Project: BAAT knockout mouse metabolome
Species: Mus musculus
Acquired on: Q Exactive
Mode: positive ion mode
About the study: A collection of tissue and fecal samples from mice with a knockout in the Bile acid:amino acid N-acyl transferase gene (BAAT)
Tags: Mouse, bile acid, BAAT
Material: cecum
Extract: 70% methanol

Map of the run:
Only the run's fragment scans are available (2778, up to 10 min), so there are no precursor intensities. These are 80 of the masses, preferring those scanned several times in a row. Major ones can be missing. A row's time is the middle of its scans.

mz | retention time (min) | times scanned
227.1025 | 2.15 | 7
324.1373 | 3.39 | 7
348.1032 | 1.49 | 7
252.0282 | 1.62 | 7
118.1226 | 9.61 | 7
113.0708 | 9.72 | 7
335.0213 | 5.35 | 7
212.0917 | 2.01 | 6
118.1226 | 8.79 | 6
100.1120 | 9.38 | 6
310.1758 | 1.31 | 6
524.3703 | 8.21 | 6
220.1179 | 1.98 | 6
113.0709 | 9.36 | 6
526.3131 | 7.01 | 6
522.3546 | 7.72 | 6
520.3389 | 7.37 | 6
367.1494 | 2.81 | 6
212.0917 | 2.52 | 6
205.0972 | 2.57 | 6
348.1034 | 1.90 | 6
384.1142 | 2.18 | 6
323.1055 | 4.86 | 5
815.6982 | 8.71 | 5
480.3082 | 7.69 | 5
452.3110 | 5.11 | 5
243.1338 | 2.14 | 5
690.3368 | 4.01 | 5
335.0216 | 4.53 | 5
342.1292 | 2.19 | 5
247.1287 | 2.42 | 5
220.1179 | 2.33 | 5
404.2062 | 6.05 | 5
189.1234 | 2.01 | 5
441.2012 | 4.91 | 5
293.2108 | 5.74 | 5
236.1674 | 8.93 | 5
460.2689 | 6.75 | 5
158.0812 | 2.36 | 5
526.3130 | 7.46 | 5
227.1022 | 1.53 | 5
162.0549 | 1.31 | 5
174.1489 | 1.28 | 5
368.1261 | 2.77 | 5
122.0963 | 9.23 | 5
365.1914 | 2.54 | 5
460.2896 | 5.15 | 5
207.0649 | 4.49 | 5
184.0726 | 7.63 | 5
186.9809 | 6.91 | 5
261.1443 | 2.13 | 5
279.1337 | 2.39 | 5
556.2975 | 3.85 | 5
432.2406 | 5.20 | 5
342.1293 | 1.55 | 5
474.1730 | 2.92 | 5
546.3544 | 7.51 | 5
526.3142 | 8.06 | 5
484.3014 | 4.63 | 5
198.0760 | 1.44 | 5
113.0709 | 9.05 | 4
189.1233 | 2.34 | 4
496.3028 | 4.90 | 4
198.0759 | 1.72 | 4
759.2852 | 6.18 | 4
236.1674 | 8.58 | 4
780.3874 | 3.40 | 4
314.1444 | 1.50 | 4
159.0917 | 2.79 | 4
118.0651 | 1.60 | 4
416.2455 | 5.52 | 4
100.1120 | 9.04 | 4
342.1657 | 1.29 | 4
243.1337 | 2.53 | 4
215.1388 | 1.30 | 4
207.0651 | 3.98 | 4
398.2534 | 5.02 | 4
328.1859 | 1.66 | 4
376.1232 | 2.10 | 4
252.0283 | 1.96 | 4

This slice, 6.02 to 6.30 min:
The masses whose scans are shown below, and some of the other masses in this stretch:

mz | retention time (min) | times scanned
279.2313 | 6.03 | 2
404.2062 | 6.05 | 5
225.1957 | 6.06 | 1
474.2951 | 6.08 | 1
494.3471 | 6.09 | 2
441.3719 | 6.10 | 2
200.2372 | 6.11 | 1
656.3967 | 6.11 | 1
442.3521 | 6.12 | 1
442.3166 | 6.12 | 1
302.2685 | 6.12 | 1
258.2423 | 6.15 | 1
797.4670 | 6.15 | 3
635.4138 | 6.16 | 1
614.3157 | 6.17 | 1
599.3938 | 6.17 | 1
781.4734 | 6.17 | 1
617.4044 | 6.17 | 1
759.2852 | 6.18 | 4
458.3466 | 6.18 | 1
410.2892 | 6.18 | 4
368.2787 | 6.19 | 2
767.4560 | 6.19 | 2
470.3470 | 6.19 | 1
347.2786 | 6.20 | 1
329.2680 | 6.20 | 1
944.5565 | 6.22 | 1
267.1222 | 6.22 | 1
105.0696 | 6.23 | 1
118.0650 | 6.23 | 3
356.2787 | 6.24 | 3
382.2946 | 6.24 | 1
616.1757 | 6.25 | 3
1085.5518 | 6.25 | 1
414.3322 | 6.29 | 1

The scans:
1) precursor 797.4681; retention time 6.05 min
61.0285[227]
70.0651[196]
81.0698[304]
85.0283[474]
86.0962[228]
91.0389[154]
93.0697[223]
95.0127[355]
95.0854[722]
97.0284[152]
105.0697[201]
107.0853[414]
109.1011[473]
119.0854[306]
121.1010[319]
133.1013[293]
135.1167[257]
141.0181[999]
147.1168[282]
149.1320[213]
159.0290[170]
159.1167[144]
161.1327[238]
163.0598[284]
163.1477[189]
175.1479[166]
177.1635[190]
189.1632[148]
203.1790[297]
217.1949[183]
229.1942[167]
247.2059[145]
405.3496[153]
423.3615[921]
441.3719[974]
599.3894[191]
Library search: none. Formula: undetermined. Low-mass fragments fit 163.1477 C12H19+, 163.0598 C6H11O5+, 161.1327 C12H17+, 159.1167 C12H15+, 159.0290 C6H7O5+, 149.1320 C11H17+, 147.1168 C11H15+, 141.0181 C6H5O4+, 135.1167 C10H15+, 133.1013 C10H13+, 121.1010 C9H13+, 119.0854 C9H11+, 109.1011 C8H13+, 107.0853 C8H11+, 105.0697 C8H9+, 97.0284 C5H5O2+, 95.0854 C7H11+, 95.0127 C5H3O2+, 93.0697 C7H9+, 91.0389 C3H7O3+, 86.0962 C5H12N+, 85.0283 C4H5O2+, 81.0698 C6H9+, 70.0651 C4H8N+, 61.0285 C2H5O2+.

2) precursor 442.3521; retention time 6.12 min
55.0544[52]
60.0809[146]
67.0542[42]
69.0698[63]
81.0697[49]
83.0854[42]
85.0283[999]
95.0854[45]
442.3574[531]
Level 3: CAR 18:1;O | C25H47NO5 | [M+H]+.
Peak formulas, by exact mass:
55.0544: C4H7+
60.0809: C3H10N+
67.0542: C5H7+
69.0698: C5H9+
81.0697: C6H9+
83.0854: C6H11+
85.0283: C4H5O2+
95.0854: C7H11+
442.3574: C25H48NO5+ precursor

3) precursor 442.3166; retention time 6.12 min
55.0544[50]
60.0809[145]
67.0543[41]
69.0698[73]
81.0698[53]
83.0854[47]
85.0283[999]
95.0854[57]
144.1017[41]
acylcarnitine; CAR 17:2;O2; C24H43NO6; [M+H]+. Only the carbons, unsaturation and extra oxygens of the chain are known.
Peak formulas, by exact mass:
55.0544: C4H7+
60.0809: C3H10N+
67.0543: C5H7+
69.0698: C5H9+
81.0698: C6H9+
83.0854: C6H11+
85.0283: C4H5O2+
95.0854: C7H11+
144.1017: C7H14NO2+

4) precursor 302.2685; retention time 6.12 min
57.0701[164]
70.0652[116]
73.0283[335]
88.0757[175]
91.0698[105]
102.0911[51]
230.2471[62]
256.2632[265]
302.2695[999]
C17H36NO3+; most likely C17H35NO3 as [M+H]+. No structure assigned. Confidence 0.75.
Peak formulas, by exact mass:
57.0701: C4H9+
70.0652: C4H8N+
73.0283: C3H5O2+
88.0757: C4H10NO+
102.0911: C5H12NO+
230.2471: C14H32NO+ loss of C3H4O2
256.2632: C16H34NO+ loss of CH2O2
302.2695: C17H36NO3+ precursor

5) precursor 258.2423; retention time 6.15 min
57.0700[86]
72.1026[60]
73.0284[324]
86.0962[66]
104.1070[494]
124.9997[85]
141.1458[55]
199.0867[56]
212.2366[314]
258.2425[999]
The ion is C15H32NO2+. Confidence 0.95.
Chance of each structure for C15H31NO2 [M+H]+:
3-(dimethylamino)propyl decanoate, CCCCCCCCCC(=O)OCCCN(C)C, p=26%
N-(5-hydroxypentyl)decanamide, CCCCCCCCCC(=O)NCCCCCO, p=7%
5-aminopentyl decanoate, CCCCCCCCCC(=O)OCCCCCN, p=6%
not listed, p=61%
Peak formulas, by exact mass:
57.0700: C4H9+
73.0284: C3H5O2+ loss of C12H27N
86.0962: C5H12N+ loss of C10H20O2
104.1070: C5H14NO+ loss of C10H18O
212.2366: C14H30N+ loss of CH2O2
258.2425: C15H32NO2+ precursor

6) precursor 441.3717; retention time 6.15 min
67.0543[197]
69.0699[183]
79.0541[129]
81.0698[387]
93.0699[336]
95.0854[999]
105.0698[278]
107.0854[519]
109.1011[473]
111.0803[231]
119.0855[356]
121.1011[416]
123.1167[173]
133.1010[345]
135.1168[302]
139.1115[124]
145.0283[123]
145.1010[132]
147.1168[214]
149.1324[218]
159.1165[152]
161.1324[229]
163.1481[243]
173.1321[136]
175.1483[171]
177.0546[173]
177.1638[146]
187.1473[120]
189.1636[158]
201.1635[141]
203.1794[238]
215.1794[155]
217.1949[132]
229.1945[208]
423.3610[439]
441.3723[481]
The ion is C30H49O2+. Confidence 1.00.
Peak formulas, by exact mass:
67.0543: C5H7+
69.0699: C5H9+
79.0541: C6H7+
81.0698: C6H9+
93.0699: C7H9+
95.0854: C7H11+
105.0698: C8H9+
107.0854: C8H11+
109.1011: C8H13+
111.0803: C7H11O+
119.0855: C9H11+
121.1011: C9H13+
123.1167: C9H15+
133.1010: C10H13+
135.1168: C10H15+
139.1115: C9H15O+
145.0283: C9H5O2+
145.1010: C11H13+
147.1168: C11H15+
149.1324: C11H17+
159.1165: C12H15+
161.1324: C12H17+
163.1481: C12H19+
173.1321: C13H17+
175.1483: C13H19+
177.1638: C13H21+
187.1473: C14H19+
189.1636: C14H21+
201.1635: C15H21+
203.1794: C15H23+
215.1794: C16H23+
217.1949: C16H25+
229.1945: C17H25+
423.3610: C30H47O+ loss of H2O
441.3723: C30H49O2+ precursor

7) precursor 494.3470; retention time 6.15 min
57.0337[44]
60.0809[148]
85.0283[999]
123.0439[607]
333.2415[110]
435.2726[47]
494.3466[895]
[M+H]+ of CAR 21:4;O2, C28H47NO6 (rule-based lipid annotation).
Peak formulas, by exact mass:
57.0337: C3H5O+
60.0809: C3H10N+
85.0283: C4H5O2+
123.0439: C7H7O2+
333.2415: C21H33O3+ loss of C7H15NO3
435.2726: C25H39O6+ loss of C3H9N
494.3466: C28H48NO6+ precursor

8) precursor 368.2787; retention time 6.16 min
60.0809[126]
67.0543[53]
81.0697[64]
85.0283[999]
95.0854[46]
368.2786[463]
CAR 14:2, C21H37NO4, [M+H]+; acylcarnitine by its class-specific fragments.
Peak formulas, by exact mass:
60.0809: C3H10N+
67.0543: C5H7+
81.0697: C6H9+
85.0283: C4H5O2+
95.0854: C7H11+
368.2786: C21H38NO4+ precursor

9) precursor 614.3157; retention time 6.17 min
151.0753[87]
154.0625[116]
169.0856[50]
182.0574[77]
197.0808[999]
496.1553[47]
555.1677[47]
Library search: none. Tentative formulas, best first: C30H48NO12+, score 0.49. Low-mass fragments fit 151.0753 C9H11O2+.

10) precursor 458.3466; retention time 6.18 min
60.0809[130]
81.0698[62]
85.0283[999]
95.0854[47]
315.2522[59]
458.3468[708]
Level 3: CAR 18:1;O2 | C25H47NO6 | [M+H]+. Only the carbons, unsaturation and extra oxygens of the chain are known.
Peak formulas, by exact mass:
60.0809: C3H10N+
81.0698: C6H9+
85.0283: C4H5O2+
95.0854: C7H11+
315.2522: C18H35O4+ loss of C7H13NO2
458.3468: C25H48NO6+ precursor

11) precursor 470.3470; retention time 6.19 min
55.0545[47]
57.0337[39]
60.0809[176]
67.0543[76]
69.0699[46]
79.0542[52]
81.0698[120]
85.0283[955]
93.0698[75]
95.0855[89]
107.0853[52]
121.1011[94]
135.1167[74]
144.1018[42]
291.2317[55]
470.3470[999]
CAR 19:2;O2, C26H47NO6, [M+H]+; acylcarnitine by its class-specific fragments.
Peak formulas, by exact mass:
55.0545: C4H7+
57.0337: C3H5O+
60.0809: C3H10N+
67.0543: C5H7+
69.0699: C5H9+
79.0542: C6H7+
81.0698: C6H9+
85.0283: C4H5O2+
93.0698: C7H9+
95.0855: C7H11+
107.0853: C8H11+
121.1011: C9H13+
135.1167: C10H15+
144.1018: C7H14NO2+
291.2317: C19H31O2+ loss of C7H17NO4
470.3470: C26H48NO6+ precursor

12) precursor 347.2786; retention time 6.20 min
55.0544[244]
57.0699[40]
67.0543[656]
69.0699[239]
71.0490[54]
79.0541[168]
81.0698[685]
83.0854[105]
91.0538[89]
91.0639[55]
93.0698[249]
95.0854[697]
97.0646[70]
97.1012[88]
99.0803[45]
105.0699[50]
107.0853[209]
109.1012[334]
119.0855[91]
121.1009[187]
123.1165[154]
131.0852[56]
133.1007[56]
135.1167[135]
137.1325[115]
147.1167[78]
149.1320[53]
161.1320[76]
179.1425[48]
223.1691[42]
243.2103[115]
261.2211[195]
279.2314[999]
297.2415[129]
C19H39O5+; most likely C19H38O5 as [M+H]+. No structure assigned. Confidence 0.97. Likely class: Fatty Acyls.
Peak formulas, by exact mass:
55.0544: C4H7+
57.0699: C4H9+
67.0543: C5H7+
69.0699: C5H9+
71.0490: C4H7O+
79.0541: C6H7+
81.0698: C6H9+
83.0854: C6H11+
91.0538: C7H7+
93.0698: C7H9+
95.0854: C7H11+
97.0646: C6H9O+
97.1012: C7H13+
99.0803: C6H11O+
105.0699: C8H9+
107.0853: C8H11+
109.1012: C8H13+
119.0855: C9H11+
121.1009: C9H13+
123.1165: C9H15+
131.0852: C10H11+
133.1007: C10H13+
135.1167: C10H15+
137.1325: C10H17+
147.1167: C11H15+
149.1320: C11H17+
161.1320: C12H17+
179.1425: C12H19O+
243.2103: C18H27+
261.2211: C18H29O+
279.2314: C18H31O2+
297.2415: C18H33O3+

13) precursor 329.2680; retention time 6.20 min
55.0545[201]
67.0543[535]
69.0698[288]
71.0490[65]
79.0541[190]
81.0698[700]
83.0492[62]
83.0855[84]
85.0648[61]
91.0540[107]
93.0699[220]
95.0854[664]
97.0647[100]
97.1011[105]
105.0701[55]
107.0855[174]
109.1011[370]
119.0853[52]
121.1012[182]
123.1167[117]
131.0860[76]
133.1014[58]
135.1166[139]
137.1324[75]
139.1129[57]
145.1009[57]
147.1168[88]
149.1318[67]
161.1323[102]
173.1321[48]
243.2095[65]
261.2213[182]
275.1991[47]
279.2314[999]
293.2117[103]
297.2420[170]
Comes out with scan 12, and the two masses fit one molecule, C19H38O5, as [M+H]+ there and [M+H-H2O]+ here. So this ion is probably C19H37O4+.
Peak formulas, by exact mass:
55.0545: C4H7+
67.0543: C5H7+
69.0698: C5H9+
71.0490: C4H7O+
79.0541: C6H7+
81.0698: C6H9+
83.0492: C5H7O+
83.0855: C6H11+
85.0648: C5H9O+
91.0540: C7H7+
93.0699: C7H9+
95.0854: C7H11+
97.0647: C6H9O+
97.1011: C7H13+
105.0701: C8H9+
107.0855: C8H11+
109.1011: C8H13+
119.0853: C9H11+
121.1012: C9H13+
123.1167: C9H15+
131.0860: C10H11+
133.1014: C10H13+
135.1166: C10H15+
137.1324: C10H17+ loss of C9H20O4
145.1009: C11H13+
147.1168: C11H15+
149.1318: C11H17+
161.1323: C12H17+
173.1321: C13H17+
261.2213: C18H29O+
279.2314: C18H31O2+

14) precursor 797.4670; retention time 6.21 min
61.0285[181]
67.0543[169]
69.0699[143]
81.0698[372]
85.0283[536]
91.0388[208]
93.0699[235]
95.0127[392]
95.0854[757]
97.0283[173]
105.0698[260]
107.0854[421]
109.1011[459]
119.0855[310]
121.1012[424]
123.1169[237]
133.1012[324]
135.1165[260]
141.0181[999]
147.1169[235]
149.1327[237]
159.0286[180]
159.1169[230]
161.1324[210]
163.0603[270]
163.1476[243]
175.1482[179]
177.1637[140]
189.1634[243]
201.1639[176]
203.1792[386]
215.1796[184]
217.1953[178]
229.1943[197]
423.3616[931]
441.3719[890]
Tentatively Soyasaponin III, CC1(C)CC(O)C2(C)CCC3(C)C(=CCC4C5(C)CCC(OC6OC(C(=O)O)C(O)C(O)C6OC6OC(CO)C(O)C(O)C6O)C(C)(CO)C5CCC43C)C2C1 or a related isomer (C42H68O14, [M+H]+). Confidence 0.52.
Chance of each structure for C42H68O14 [M+H]+:
Soyasaponin III, CC1(C)CC(O)C2(C)CCC3(C)C(=CCC4C5(C)CCC(OC6OC(C(=O)O)C(O)C(O)C6OC6OC(CO)C(O)C(O)C6O)C(C)(CO)C5CCC43C)C2C1, p=29%
not listed, p=71%
Peak formulas, by exact mass:
61.0285: C2H5O2+
67.0543: C5H7+
69.0699: C5H9+
81.0698: C6H9+
85.0283: C4H5O2+
91.0388: C3H7O3+
93.0699: C7H9+
95.0127: C5H3O2+
95.0854: C7H11+
97.0283: C5H5O2+
105.0698: C8H9+
107.0854: C8H11+
109.1011: C8H13+
119.0855: C9H11+
121.1012: C9H13+
123.1169: C9H15+
133.1012: C10H13+
135.1165: C10H15+
141.0181: C6H5O4+
147.1169: C11H15+
149.1327: C11H17+
159.0286: C6H7O5+
159.1169: C12H15+
161.1324: C12H17+
163.0603: C6H11O5+
163.1476: C12H19+
175.1482: C13H19+
177.1637: C13H21+
189.1634: C14H21+
201.1639: C15H21+
203.1792: C15H23+
215.1796: C16H23+
217.1953: C16H25+
229.1943: C17H25+
423.3616: C30H47O+
441.3719: C30H49O2+

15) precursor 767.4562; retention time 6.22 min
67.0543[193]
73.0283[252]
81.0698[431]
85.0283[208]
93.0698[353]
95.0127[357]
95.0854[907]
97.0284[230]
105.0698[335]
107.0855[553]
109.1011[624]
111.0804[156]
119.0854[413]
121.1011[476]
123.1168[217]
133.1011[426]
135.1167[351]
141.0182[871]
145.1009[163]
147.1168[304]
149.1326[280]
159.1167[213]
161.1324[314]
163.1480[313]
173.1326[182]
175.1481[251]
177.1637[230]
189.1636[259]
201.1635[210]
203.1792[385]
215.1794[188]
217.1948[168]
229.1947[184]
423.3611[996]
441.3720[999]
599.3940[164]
[M+H]+ of C41H66O13; probably Soyasaponin IV, CC1(C)CC(O)C2(C)CCC3(C)C(=CCC4C5(C)CCC(OC6OC(C(=O)O)C(O)C(O)C6OC6OCC(O)C(O)C6O)C(C)(CO)C5CCC43C)C2C1 or a near isomer. Confidence 0.90.
Chance of each structure for C41H66O13 [M+H]+:
Soyasaponin IV, CC1(C)CC(O)C2(C)CCC3(C)C(=CCC4C5(C)CCC(OC6OC(C(=O)O)C(O)C(O)C6OC6OCC(O)C(O)C6O)C(C)(CO)C5CCC43C)C2C1, p=18%
not listed, p=82%
Peak formulas, by exact mass:
67.0543: C5H7+
73.0283: C3H5O2+
81.0698: C6H9+
85.0283: C4H5O2+
93.0698: C7H9+
95.0127: C5H3O2+
95.0854: C7H11+
97.0284: C5H5O2+
105.0698: C8H9+
107.0855: C8H11+
109.1011: C8H13+
111.0804: C7H11O+
119.0854: C9H11+
121.1011: C9H13+
123.1168: C9H15+
133.1011: C10H13+
135.1167: C10H15+
141.0182: C6H5O4+
145.1009: C11H13+
147.1168: C11H15+
149.1326: C11H17+
159.1167: C12H15+
161.1324: C12H17+
163.1480: C12H19+
173.1326: C13H17+
175.1481: C13H19+
177.1637: C13H21+
189.1636: C14H21+
201.1635: C15H21+
203.1792: C15H23+
215.1794: C16H23+
217.1948: C16H25+
229.1947: C17H25+
423.3611: C30H47O+
441.3720: C30H49O2+
599.3940: C36H55O7+ loss of C5H12O6

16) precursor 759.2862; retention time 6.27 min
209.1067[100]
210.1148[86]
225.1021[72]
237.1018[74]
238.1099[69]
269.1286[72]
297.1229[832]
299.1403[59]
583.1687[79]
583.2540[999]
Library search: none. Tentative formulas, best first: C39H43N4O12+, score 0.28. Mass differences fit C6H8O6 to 583.2540.

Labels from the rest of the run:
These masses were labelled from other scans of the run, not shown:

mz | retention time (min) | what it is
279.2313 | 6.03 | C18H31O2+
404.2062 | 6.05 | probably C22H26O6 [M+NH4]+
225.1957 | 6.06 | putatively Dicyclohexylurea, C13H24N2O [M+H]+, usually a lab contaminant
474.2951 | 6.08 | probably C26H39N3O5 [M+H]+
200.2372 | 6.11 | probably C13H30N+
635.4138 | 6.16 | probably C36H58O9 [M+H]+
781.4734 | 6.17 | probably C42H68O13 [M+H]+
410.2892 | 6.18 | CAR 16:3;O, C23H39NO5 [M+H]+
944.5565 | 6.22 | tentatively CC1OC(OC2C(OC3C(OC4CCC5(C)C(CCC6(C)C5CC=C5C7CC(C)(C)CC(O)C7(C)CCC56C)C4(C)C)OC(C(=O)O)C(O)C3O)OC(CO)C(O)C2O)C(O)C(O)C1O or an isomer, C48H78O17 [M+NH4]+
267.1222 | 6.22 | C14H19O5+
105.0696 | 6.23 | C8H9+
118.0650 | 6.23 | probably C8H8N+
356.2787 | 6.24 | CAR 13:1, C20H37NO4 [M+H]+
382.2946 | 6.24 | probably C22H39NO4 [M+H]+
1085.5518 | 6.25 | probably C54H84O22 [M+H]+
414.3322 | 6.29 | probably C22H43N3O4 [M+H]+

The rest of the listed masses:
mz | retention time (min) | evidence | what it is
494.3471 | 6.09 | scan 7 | CAR 21:4;O2, C28H47NO6 [M+H]+
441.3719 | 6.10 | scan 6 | C30H49O2+
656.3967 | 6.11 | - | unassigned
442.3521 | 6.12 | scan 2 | CAR 18:1;O, C25H47NO5 [M+H]+
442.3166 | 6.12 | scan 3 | CAR 17:2;O2, C24H43NO6 [M+H]+
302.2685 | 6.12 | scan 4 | probably C17H35NO3 [M+H]+
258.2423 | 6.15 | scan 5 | C15H32NO2+
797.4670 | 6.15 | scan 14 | tentatively Soyasaponin III or an isomer, C42H68O14 [M+H]+
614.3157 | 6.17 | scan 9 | unassigned
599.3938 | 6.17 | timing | probably [M+H-2H2O]+ of the molecule that gives 635.4138 (C36H58O9)
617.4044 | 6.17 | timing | probably [M+H-H2O]+ of the molecule that gives 635.4138 (C36H58O9)
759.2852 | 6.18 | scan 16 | unassigned
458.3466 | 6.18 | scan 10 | CAR 18:1;O2, C25H47NO6 [M+H]+
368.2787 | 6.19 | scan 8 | CAR 14:2, C21H37NO4 [M+H]+
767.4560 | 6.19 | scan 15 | likely Soyasaponin IV or an isomer, C41H66O13 [M+H]+
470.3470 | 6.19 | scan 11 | CAR 19:2;O2, C26H47NO6 [M+H]+
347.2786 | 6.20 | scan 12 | probably C19H38O5 [M+H]+
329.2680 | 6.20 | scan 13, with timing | probably [M+H-H2O]+ of the molecule that gives 347.2786 (C19H38O5)
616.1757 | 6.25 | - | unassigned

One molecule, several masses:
- At 6.16 min, 3 masses probably come from one molecule, C36H58O9: 635.4138 [M+H]+, 617.4044 [M+H-H2O]+ and 599.3938 [M+H-2H2O]+.
- At 6.20 min, 2 masses probably come from one molecule, C19H38O5: 347.2786 [M+H]+ and 329.2680 [M+H-H2O]+.